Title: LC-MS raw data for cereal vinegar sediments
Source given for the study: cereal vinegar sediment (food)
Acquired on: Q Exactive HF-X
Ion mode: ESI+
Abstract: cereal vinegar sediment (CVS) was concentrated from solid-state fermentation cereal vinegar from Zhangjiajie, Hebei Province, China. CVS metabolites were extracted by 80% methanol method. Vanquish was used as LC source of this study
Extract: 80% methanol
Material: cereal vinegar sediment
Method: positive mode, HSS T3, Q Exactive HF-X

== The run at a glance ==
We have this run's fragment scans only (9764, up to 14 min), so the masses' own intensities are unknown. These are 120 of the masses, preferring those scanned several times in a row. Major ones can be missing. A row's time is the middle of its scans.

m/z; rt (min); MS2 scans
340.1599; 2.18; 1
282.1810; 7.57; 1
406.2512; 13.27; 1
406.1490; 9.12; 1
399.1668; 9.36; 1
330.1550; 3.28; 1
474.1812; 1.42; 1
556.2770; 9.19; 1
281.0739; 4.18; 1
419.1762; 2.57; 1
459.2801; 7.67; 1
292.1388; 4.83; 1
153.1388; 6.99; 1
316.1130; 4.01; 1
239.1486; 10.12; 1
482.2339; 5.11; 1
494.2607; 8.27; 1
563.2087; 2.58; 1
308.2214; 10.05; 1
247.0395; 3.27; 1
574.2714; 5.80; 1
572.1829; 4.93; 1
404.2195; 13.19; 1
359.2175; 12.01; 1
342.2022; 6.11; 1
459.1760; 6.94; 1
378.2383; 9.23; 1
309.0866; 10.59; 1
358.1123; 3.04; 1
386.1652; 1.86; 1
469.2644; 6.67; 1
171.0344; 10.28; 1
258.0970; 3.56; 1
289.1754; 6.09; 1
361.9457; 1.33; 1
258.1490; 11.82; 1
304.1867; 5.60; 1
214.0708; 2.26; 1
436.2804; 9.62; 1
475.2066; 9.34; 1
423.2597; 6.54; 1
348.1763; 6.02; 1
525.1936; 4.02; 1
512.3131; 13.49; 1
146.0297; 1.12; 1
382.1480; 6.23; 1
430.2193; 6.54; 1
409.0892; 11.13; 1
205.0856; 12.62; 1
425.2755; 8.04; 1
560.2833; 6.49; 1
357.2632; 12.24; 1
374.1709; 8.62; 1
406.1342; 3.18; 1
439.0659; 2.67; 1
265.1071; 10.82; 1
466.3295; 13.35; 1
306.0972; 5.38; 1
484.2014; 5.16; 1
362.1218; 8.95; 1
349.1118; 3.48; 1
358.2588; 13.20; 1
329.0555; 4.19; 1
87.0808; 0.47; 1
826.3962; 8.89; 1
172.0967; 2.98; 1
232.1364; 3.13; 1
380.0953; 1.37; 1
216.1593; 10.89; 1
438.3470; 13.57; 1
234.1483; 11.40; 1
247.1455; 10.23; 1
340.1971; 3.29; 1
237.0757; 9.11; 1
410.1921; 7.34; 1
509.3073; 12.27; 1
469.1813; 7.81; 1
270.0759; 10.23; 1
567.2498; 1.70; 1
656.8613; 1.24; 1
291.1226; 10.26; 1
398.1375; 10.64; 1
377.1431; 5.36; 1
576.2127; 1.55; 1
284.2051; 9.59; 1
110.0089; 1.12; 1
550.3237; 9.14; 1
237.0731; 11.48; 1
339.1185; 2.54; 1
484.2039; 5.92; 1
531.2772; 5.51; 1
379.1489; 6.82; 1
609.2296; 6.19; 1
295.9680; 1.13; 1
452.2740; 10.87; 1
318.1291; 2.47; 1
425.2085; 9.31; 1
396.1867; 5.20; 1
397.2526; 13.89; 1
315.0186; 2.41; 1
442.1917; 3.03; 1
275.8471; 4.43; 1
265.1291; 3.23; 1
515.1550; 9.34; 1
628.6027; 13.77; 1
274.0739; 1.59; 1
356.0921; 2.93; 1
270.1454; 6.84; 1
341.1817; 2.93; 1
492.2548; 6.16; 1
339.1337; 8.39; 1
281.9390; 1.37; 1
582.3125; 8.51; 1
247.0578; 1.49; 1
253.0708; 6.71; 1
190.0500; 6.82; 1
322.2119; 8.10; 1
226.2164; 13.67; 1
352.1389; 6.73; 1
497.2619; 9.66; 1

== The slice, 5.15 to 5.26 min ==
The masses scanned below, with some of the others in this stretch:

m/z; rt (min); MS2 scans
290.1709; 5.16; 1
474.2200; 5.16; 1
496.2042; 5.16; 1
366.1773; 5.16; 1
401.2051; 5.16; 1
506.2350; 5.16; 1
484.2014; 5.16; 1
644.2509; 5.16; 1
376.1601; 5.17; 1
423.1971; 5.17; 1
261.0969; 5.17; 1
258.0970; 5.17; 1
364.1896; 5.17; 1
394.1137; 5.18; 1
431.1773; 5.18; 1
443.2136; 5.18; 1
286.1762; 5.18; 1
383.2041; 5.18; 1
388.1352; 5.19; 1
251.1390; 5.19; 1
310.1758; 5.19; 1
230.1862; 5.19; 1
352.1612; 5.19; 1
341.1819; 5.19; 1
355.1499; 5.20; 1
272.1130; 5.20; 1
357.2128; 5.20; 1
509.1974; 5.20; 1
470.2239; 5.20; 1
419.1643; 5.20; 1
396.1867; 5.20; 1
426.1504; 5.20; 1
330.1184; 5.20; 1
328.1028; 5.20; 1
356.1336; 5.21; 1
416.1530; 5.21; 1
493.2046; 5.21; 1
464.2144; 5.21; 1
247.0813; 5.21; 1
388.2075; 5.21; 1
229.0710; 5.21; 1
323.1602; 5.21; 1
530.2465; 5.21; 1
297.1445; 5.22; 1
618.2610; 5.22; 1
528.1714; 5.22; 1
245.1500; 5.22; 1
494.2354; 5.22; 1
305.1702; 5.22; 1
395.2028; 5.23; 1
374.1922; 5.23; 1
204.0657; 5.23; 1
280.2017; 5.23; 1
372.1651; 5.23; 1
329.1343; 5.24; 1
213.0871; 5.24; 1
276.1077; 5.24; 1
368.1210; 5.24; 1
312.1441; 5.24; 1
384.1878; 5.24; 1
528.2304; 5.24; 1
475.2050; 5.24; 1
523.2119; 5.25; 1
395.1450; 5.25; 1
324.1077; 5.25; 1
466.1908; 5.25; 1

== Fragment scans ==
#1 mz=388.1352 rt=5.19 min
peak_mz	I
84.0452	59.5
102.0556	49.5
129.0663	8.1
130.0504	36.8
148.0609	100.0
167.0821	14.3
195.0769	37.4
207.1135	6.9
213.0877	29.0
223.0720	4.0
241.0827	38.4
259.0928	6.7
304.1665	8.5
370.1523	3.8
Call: Peaks explained: 241.0827 C10H13N2O5+, 195.0769 C9H11N2O3+, 148.0609 C5H10NO4+, 130.0504 C5H8NO3+, 102.0556 C4H8NO2+, 84.0452 C4H6NO+. C15H22N3O9+; most likely C15H21N3O9 as [M+H]+. No structure assigned.
Possible structures (probability): 0.15 O=C(O)CCC(NC(=O)C(CCC(=O)O)NC(=O)C1CCC(=O)N1)C(=O)O as [M+H]+ (in silico) | 0.11 H-Glu-Glu-Glu-OH, NC(CCC(=O)O)C(=O)NC(CCC(=O)O)C(=O)NC(CCC(=O)O)C(=O)O as [M+H-H2O]+ | 0.74 other

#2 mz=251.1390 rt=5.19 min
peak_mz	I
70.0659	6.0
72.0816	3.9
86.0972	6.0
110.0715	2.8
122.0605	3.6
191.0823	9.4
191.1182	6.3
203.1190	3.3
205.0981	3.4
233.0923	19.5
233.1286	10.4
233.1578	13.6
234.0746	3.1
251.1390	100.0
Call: Assigned ions: 233.1286 C13H17N2O2+, 191.1182 C11H15N2O+, 191.0823 C10H11N2O2+. Tentative composition C13H19N2O3+. Possibly formed in the source.

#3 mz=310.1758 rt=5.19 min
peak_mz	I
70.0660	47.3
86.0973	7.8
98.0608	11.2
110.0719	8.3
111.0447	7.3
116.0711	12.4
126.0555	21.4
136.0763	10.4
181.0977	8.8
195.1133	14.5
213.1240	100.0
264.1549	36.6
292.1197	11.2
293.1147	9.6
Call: Peaks explained: 213.1240 C10H17N2O3+, 126.0555 C6H8NO2+, 70.0660 C4H8N+. Tentatively Pro-Pro-Pro, O=C(O)C1CCCN1C(=O)C1CCCN1C(=O)C1CCCN1 or a related isomer (C15H23N3O4, [M+H]+).
Possible structures for C15H23N3O4 [M+H]+ (probability): 0.29 Pro-Pro-Pro, O=C(O)C1CCCN1C(=O)C1CCCN1C(=O)C1CCCN1 | 0.71 other

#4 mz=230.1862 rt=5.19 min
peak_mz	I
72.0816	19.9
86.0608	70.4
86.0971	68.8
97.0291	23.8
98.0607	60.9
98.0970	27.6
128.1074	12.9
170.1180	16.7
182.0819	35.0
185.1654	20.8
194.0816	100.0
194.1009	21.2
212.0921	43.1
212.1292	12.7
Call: Tentative composition C11H24N3O2+. The call may need more than this one scan.

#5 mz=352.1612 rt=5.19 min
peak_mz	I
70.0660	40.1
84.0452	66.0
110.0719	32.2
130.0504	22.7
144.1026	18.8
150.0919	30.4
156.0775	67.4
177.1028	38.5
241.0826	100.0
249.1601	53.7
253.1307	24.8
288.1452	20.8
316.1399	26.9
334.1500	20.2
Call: Ranked ion formulas (unconfirmed): C15H22N5O5+, score 0.84. If right, neutral C15H21N5O5, [M+H]+. Assuming C15H22N5O5+: fragment formulas: 249.1601 C14H21N2O2+, 241.0826 C10H13N2O5+, 177.1028 C10H13N2O+, 156.0775 C6H10N3O2+, 84.0452 C4H6NO+, 70.0660 C4H8N+.

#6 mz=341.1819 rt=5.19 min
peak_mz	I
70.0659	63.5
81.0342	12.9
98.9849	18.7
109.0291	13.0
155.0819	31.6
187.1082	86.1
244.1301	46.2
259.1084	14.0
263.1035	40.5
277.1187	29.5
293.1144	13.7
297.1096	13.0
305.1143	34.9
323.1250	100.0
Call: Fragments: 244.1301 C10H18N3O4+, 187.1082 C8H15N2O3+, 70.0659 C4H8N+. C15H25N4O5+; most likely C15H24N4O5 as [M+H]+. No structure assigned.
Possible structures for C15H24N4O5 [M+H]+ (probability): 0.30 CC(NC(=O)C1CCCN1C(=O)CNC(=O)C1CCCN1)C(=O)O | 0.05 O=C(CCNC(=O)C1CCCN1)NCC(=O)N1CCCC1C(=O)O | 0.03 CC(NC(=O)CNC(=O)C1CCCN1)C(=O)N1CCCC1C(=O)O (in silico) | 0.62 other

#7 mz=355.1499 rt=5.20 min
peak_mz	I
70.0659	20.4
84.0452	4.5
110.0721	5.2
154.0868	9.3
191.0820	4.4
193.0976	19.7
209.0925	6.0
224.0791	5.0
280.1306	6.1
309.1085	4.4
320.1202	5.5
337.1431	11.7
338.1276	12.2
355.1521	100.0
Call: C16H23N2O7+; most likely C16H22N2O7 as [M+H]+. No structure assigned. This scan alone may not settle the call.

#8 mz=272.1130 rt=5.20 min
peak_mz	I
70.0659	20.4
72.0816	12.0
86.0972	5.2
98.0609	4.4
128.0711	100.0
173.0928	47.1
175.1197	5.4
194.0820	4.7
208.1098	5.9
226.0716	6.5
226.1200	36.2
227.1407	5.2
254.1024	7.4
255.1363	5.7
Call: Tentative composition C12H18NO6+. This scan alone may not settle the call.

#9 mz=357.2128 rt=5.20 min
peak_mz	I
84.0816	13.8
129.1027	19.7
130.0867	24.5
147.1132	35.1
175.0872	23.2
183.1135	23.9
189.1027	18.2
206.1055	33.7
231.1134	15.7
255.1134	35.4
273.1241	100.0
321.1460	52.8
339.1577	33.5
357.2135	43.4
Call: By mass alone: 147.1132 C6H15N2O2+, 130.0867 C6H12NO2+, 129.1027 C6H13N2O+, 84.0816 C5H10N+.

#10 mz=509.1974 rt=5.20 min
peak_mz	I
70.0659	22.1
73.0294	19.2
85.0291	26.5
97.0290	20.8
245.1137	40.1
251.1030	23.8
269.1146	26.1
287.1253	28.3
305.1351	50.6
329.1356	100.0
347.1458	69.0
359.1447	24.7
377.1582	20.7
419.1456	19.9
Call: Assigned product ions: 347.1458 C14H23N2O8+, 329.1356 C14H21N2O7+, 305.1351 C12H21N2O7+, 287.1253 C12H19N2O6+, 245.1137 C10H17N2O5+, 85.0291 C4H5O2+. C20H33N2O13+; most likely C20H32N2O13 as [M+H]+. No structure assigned.

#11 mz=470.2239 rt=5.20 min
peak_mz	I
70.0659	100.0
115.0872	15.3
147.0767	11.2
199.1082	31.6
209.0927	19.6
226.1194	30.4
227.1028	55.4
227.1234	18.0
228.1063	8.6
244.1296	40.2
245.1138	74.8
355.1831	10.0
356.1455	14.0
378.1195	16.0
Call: Assigned product ions: 245.1138 C10H17N2O5+, 70.0659 C4H8N+. Composition C20H32N5O8+; not identified further. Class: Polypeptides.

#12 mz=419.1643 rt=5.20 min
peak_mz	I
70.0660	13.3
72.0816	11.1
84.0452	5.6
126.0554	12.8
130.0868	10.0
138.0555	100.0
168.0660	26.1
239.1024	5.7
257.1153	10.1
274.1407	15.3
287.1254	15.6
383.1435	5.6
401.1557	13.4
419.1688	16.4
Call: Neutral losses: H2O to 401.1557. By mass alone: 168.0660 C8H10NO3+, 138.0555 C7H8NO2+, 126.0554 C6H8NO2+, 72.0816 C4H10N+, 70.0660 C4H8N+.

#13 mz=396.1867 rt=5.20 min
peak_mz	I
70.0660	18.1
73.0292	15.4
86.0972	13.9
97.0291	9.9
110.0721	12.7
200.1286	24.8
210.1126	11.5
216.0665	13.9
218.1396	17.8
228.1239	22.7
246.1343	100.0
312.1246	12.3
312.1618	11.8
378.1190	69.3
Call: Tentative composition C16H30NO10+. Another ion of the same compound would help confirm this.

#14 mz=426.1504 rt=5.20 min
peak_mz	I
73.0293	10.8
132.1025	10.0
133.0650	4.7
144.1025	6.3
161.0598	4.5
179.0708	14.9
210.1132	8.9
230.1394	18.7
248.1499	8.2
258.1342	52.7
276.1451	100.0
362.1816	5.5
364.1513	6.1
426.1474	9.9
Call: Ranked ion formulas (unconfirmed): C18H24N3O9+, score 0.76. If right, neutral C18H23N3O9, [M+H]+. Assuming C18H24N3O9+: fragments: 258.1342 C12H20NO5+, 230.1394 C11H20NO4+, 210.1132 C11H16NO3+, 179.0708 C10H11O3+, 132.1025 C6H14NO2+, 73.0293 C3H5O2+.

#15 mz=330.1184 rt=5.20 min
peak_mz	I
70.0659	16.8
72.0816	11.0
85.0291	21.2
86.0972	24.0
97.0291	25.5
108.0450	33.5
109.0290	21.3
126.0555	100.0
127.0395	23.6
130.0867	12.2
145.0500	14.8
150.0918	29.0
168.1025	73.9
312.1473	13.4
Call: Assigned product ions: 168.1025 C9H14NO2+, 150.0918 C9H12NO+, 126.0555 C6H8NO2+, 108.0450 C6H6NO+. C14H20NO8+; most likely C14H19NO8 as [M+H]+. No structure assigned.

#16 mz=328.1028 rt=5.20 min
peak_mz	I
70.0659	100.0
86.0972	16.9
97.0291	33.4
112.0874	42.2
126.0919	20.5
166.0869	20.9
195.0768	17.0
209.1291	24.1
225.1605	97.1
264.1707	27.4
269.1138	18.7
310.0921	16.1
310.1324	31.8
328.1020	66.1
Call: By mass alone: 126.0919 C7H12NO+, 112.0874 C5H10N3+, 97.0291 C5H5O2+, 86.0972 C5H12N+, 70.0659 C4H8N+. Possible markers: 86.0972 (leucine or isoleucine immonium), 70.0659 (proline immonium).

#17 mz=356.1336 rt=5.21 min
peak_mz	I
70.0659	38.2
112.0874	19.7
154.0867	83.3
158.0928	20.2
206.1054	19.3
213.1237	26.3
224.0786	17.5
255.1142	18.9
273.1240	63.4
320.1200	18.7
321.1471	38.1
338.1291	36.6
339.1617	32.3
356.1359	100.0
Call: Composition C16H22NO8+; not identified further. Another ion of the same compound would help confirm this.

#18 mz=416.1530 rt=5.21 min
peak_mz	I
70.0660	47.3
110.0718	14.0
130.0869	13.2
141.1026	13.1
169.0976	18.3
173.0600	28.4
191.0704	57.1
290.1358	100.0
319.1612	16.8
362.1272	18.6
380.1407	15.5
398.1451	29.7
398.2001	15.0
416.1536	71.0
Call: Neutral losses: H2O to 398.1451. By mass alone: 169.0976 C8H13N2O2+, 141.1026 C7H13N2O+, 130.0869 C6H12NO2+, 110.0718 C5H8N3+, 70.0660 C4H8N+. Possible markers: 70.0660 (proline immonium).

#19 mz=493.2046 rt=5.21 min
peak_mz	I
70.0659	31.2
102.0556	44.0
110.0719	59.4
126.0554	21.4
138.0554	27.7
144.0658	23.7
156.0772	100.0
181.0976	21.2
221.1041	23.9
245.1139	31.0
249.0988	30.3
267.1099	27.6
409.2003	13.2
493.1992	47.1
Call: Fragment formulas: 156.0772 C6H10N3O2+, 110.0719 C5H8N3+. C21H29N6O8+; most likely C21H28N6O8 as [M+H]+. No structure assigned. Class: Polypeptides.

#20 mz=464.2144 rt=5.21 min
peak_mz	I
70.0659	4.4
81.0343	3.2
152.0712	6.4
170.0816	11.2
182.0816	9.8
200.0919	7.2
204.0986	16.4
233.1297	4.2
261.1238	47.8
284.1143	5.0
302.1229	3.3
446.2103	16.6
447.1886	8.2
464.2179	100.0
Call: Assigned product ions: 261.1238 C14H17N2O3+, 204.0986 C7H14N3O4+, 170.0816 C8H12NO3+. Tentative composition C21H30N5O7+.

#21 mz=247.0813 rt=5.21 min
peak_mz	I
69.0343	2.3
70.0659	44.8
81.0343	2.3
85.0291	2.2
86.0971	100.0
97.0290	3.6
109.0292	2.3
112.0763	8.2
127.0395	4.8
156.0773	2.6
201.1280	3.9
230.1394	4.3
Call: By mass alone: 112.0763 C6H10NO+, 70.0659 C4H8N+. Possible markers: 70.0659 (proline immonium).

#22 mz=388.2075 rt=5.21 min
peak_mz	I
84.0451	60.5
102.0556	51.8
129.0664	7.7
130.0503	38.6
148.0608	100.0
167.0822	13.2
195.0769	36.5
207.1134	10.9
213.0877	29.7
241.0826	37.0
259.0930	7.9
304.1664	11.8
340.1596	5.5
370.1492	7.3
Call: C17H30N3O7+; most likely C17H29N3O7 as [M+H]+. No structure assigned.

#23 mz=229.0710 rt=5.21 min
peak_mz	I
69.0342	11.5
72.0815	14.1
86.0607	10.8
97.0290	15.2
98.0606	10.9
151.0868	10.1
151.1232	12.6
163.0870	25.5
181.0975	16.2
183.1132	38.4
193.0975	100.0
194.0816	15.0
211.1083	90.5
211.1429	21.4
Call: Fragments: 193.0975 C10H13N2O2+, 163.0870 C9H11N2O+. C10H14ClN2O2+; most likely C10H13ClN2O2 as [M+H]+. No structure assigned.

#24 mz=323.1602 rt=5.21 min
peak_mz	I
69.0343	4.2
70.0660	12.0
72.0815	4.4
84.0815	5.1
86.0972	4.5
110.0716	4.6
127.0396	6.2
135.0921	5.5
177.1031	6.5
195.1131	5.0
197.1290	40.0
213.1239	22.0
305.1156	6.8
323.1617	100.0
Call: Fragment formulas: 213.1239 C10H17N2O3+, 197.1290 C10H17N2O2+, 177.1031 C10H13N2O+, 135.0921 C8H11N2+, 127.0396 C6H7O3+, 70.0660 C4H8N+. Tentative composition C16H23N2O5+.

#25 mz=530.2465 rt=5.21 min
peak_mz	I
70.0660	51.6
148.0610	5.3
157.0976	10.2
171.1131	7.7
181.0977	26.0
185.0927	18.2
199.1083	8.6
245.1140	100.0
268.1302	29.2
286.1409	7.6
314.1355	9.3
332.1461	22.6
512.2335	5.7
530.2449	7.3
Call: Ranked ion formulas (unconfirmed): C20H41N3O11P+, score 0.30. By mass alone: 157.0976 C7H13N2O2+, 148.0610 C5H10NO4+, 70.0660 C4H8N+. Possible markers: 70.0660 (proline immonium).

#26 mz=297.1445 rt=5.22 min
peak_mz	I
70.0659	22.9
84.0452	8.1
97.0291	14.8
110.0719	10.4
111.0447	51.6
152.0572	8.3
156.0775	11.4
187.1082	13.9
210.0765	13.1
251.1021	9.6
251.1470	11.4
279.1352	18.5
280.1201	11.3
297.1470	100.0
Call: Assigned product ions: 279.1352 C14H19N2O4+, 111.0447 C6H7O2+, 70.0659 C4H8N+. Composition C14H21N2O5+; not identified further.

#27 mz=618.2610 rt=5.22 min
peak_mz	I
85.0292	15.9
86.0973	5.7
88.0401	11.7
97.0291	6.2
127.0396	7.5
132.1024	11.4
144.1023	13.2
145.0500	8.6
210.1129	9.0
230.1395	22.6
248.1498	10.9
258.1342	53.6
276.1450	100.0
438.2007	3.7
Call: Fragment formulas: 276.1450 C12H22NO6+, 258.1342 C12H20NO5+, 230.1395 C11H20NO4+, 85.0292 C4H5O2+. C24H44NO17+; most likely C24H43NO17 as [M+H]+. No structure assigned.

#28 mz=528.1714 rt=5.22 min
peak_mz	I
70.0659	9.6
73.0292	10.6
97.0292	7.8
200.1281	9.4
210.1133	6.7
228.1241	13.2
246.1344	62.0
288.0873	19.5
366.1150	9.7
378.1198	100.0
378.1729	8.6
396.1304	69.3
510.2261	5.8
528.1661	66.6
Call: Neutral losses: C5H8O4 to 396.1304. By mass alone: 97.0292 C5H5O2+, 73.0292 C3H5O2+, 70.0659 C4H8N+.

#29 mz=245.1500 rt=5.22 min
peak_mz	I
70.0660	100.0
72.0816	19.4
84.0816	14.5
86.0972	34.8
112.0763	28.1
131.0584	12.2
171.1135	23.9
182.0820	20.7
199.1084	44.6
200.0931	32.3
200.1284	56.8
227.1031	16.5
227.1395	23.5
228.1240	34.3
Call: Fragments: 200.1284 C10H18NO3+, 199.1084 C9H15N2O3+, 70.0660 C4H8N+. Tentative composition C11H21N2O4+.

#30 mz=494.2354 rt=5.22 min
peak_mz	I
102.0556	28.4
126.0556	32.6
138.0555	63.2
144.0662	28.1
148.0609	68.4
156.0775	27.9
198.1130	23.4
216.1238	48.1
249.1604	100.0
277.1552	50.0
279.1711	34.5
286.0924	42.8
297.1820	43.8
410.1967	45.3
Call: By mass alone: 156.0775 C6H10N3O2+, 144.0662 C6H10NO3+, 138.0555 C7H8NO2+, 126.0556 C6H8NO2+, 102.0556 C4H8NO2+.

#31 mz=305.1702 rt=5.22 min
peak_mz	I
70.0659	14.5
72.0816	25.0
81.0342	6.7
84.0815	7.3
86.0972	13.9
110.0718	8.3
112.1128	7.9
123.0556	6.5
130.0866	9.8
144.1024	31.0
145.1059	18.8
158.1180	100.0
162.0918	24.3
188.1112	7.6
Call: Ranked ion formulas (unconfirmed): C13H25N2O6+, score 0.87. If right, neutral C13H24N2O6, [M+H]+. Assuming C13H25N2O6+: assigned product ions: 158.1180 C8H16NO2+, 144.1024 C7H14NO2+, 72.0816 C4H10N+.

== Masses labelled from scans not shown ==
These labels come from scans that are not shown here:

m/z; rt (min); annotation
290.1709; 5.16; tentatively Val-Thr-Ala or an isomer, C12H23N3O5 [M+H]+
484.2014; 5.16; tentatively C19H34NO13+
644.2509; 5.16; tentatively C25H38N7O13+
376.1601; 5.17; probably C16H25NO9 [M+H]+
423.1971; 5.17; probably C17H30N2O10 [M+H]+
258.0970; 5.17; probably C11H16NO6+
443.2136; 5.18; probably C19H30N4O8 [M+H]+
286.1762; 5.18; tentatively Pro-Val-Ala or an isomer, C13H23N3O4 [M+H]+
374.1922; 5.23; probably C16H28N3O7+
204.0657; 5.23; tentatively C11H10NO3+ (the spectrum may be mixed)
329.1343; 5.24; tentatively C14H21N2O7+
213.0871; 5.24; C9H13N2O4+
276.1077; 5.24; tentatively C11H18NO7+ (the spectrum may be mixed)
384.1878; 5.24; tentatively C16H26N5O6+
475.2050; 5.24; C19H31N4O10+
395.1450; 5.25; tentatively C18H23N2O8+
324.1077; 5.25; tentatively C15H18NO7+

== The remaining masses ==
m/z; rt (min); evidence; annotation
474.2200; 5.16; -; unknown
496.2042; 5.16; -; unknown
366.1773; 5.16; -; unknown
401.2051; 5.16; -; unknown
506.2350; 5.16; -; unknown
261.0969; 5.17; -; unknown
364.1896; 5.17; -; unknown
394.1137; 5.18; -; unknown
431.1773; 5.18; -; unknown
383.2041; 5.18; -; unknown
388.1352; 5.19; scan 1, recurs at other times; probably C15H21N3O9 [M+H]+ (perhaps background, or a peak's tail)
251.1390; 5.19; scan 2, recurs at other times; tentatively C13H19N2O3+ (perhaps background, or a peak's tail)
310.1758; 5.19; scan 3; tentatively Pro-Pro-Pro or an isomer, C15H23N3O4 [M+H]+
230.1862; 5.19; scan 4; tentatively C11H24N3O2+
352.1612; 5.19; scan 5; unknown
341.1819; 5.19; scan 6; probably C15H24N4O5 [M+H]+
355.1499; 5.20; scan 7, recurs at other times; probably C16H22N2O7 [M+H]+ (perhaps background, or a peak's tail)
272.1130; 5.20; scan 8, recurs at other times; tentatively C12H18NO6+ (perhaps background, or a peak's tail)
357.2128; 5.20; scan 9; unknown
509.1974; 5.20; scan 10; probably C20H32N2O13 [M+H]+
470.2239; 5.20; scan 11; C20H32N5O8+
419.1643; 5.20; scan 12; unknown
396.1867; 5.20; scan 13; tentatively C16H30NO10+
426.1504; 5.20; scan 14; unknown
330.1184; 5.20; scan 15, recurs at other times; probably C14H19NO8 [M+H]+ (perhaps background, or a peak's tail)
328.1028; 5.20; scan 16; unknown
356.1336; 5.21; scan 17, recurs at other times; probably C16H22NO8+ (perhaps background, or a peak's tail)
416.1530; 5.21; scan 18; unknown
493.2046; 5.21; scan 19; probably C21H28N6O8 [M+H]+
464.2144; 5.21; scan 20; tentatively C21H30N5O7+
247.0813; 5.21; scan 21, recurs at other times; unknown (perhaps background, or a peak's tail)
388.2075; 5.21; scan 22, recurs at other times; probably C17H29N3O7 [M+H]+ (perhaps background, or a peak's tail)
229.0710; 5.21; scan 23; probably C10H13ClN2O2 [M+H]+
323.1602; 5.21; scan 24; tentatively C16H23N2O5+
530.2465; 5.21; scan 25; unknown
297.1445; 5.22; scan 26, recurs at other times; C14H21N2O5+ (perhaps background, or a peak's tail)
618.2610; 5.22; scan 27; probably C24H43NO17 [M+H]+
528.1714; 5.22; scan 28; unknown
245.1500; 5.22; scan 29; tentatively C11H21N2O4+
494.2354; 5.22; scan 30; unknown
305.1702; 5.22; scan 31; unknown
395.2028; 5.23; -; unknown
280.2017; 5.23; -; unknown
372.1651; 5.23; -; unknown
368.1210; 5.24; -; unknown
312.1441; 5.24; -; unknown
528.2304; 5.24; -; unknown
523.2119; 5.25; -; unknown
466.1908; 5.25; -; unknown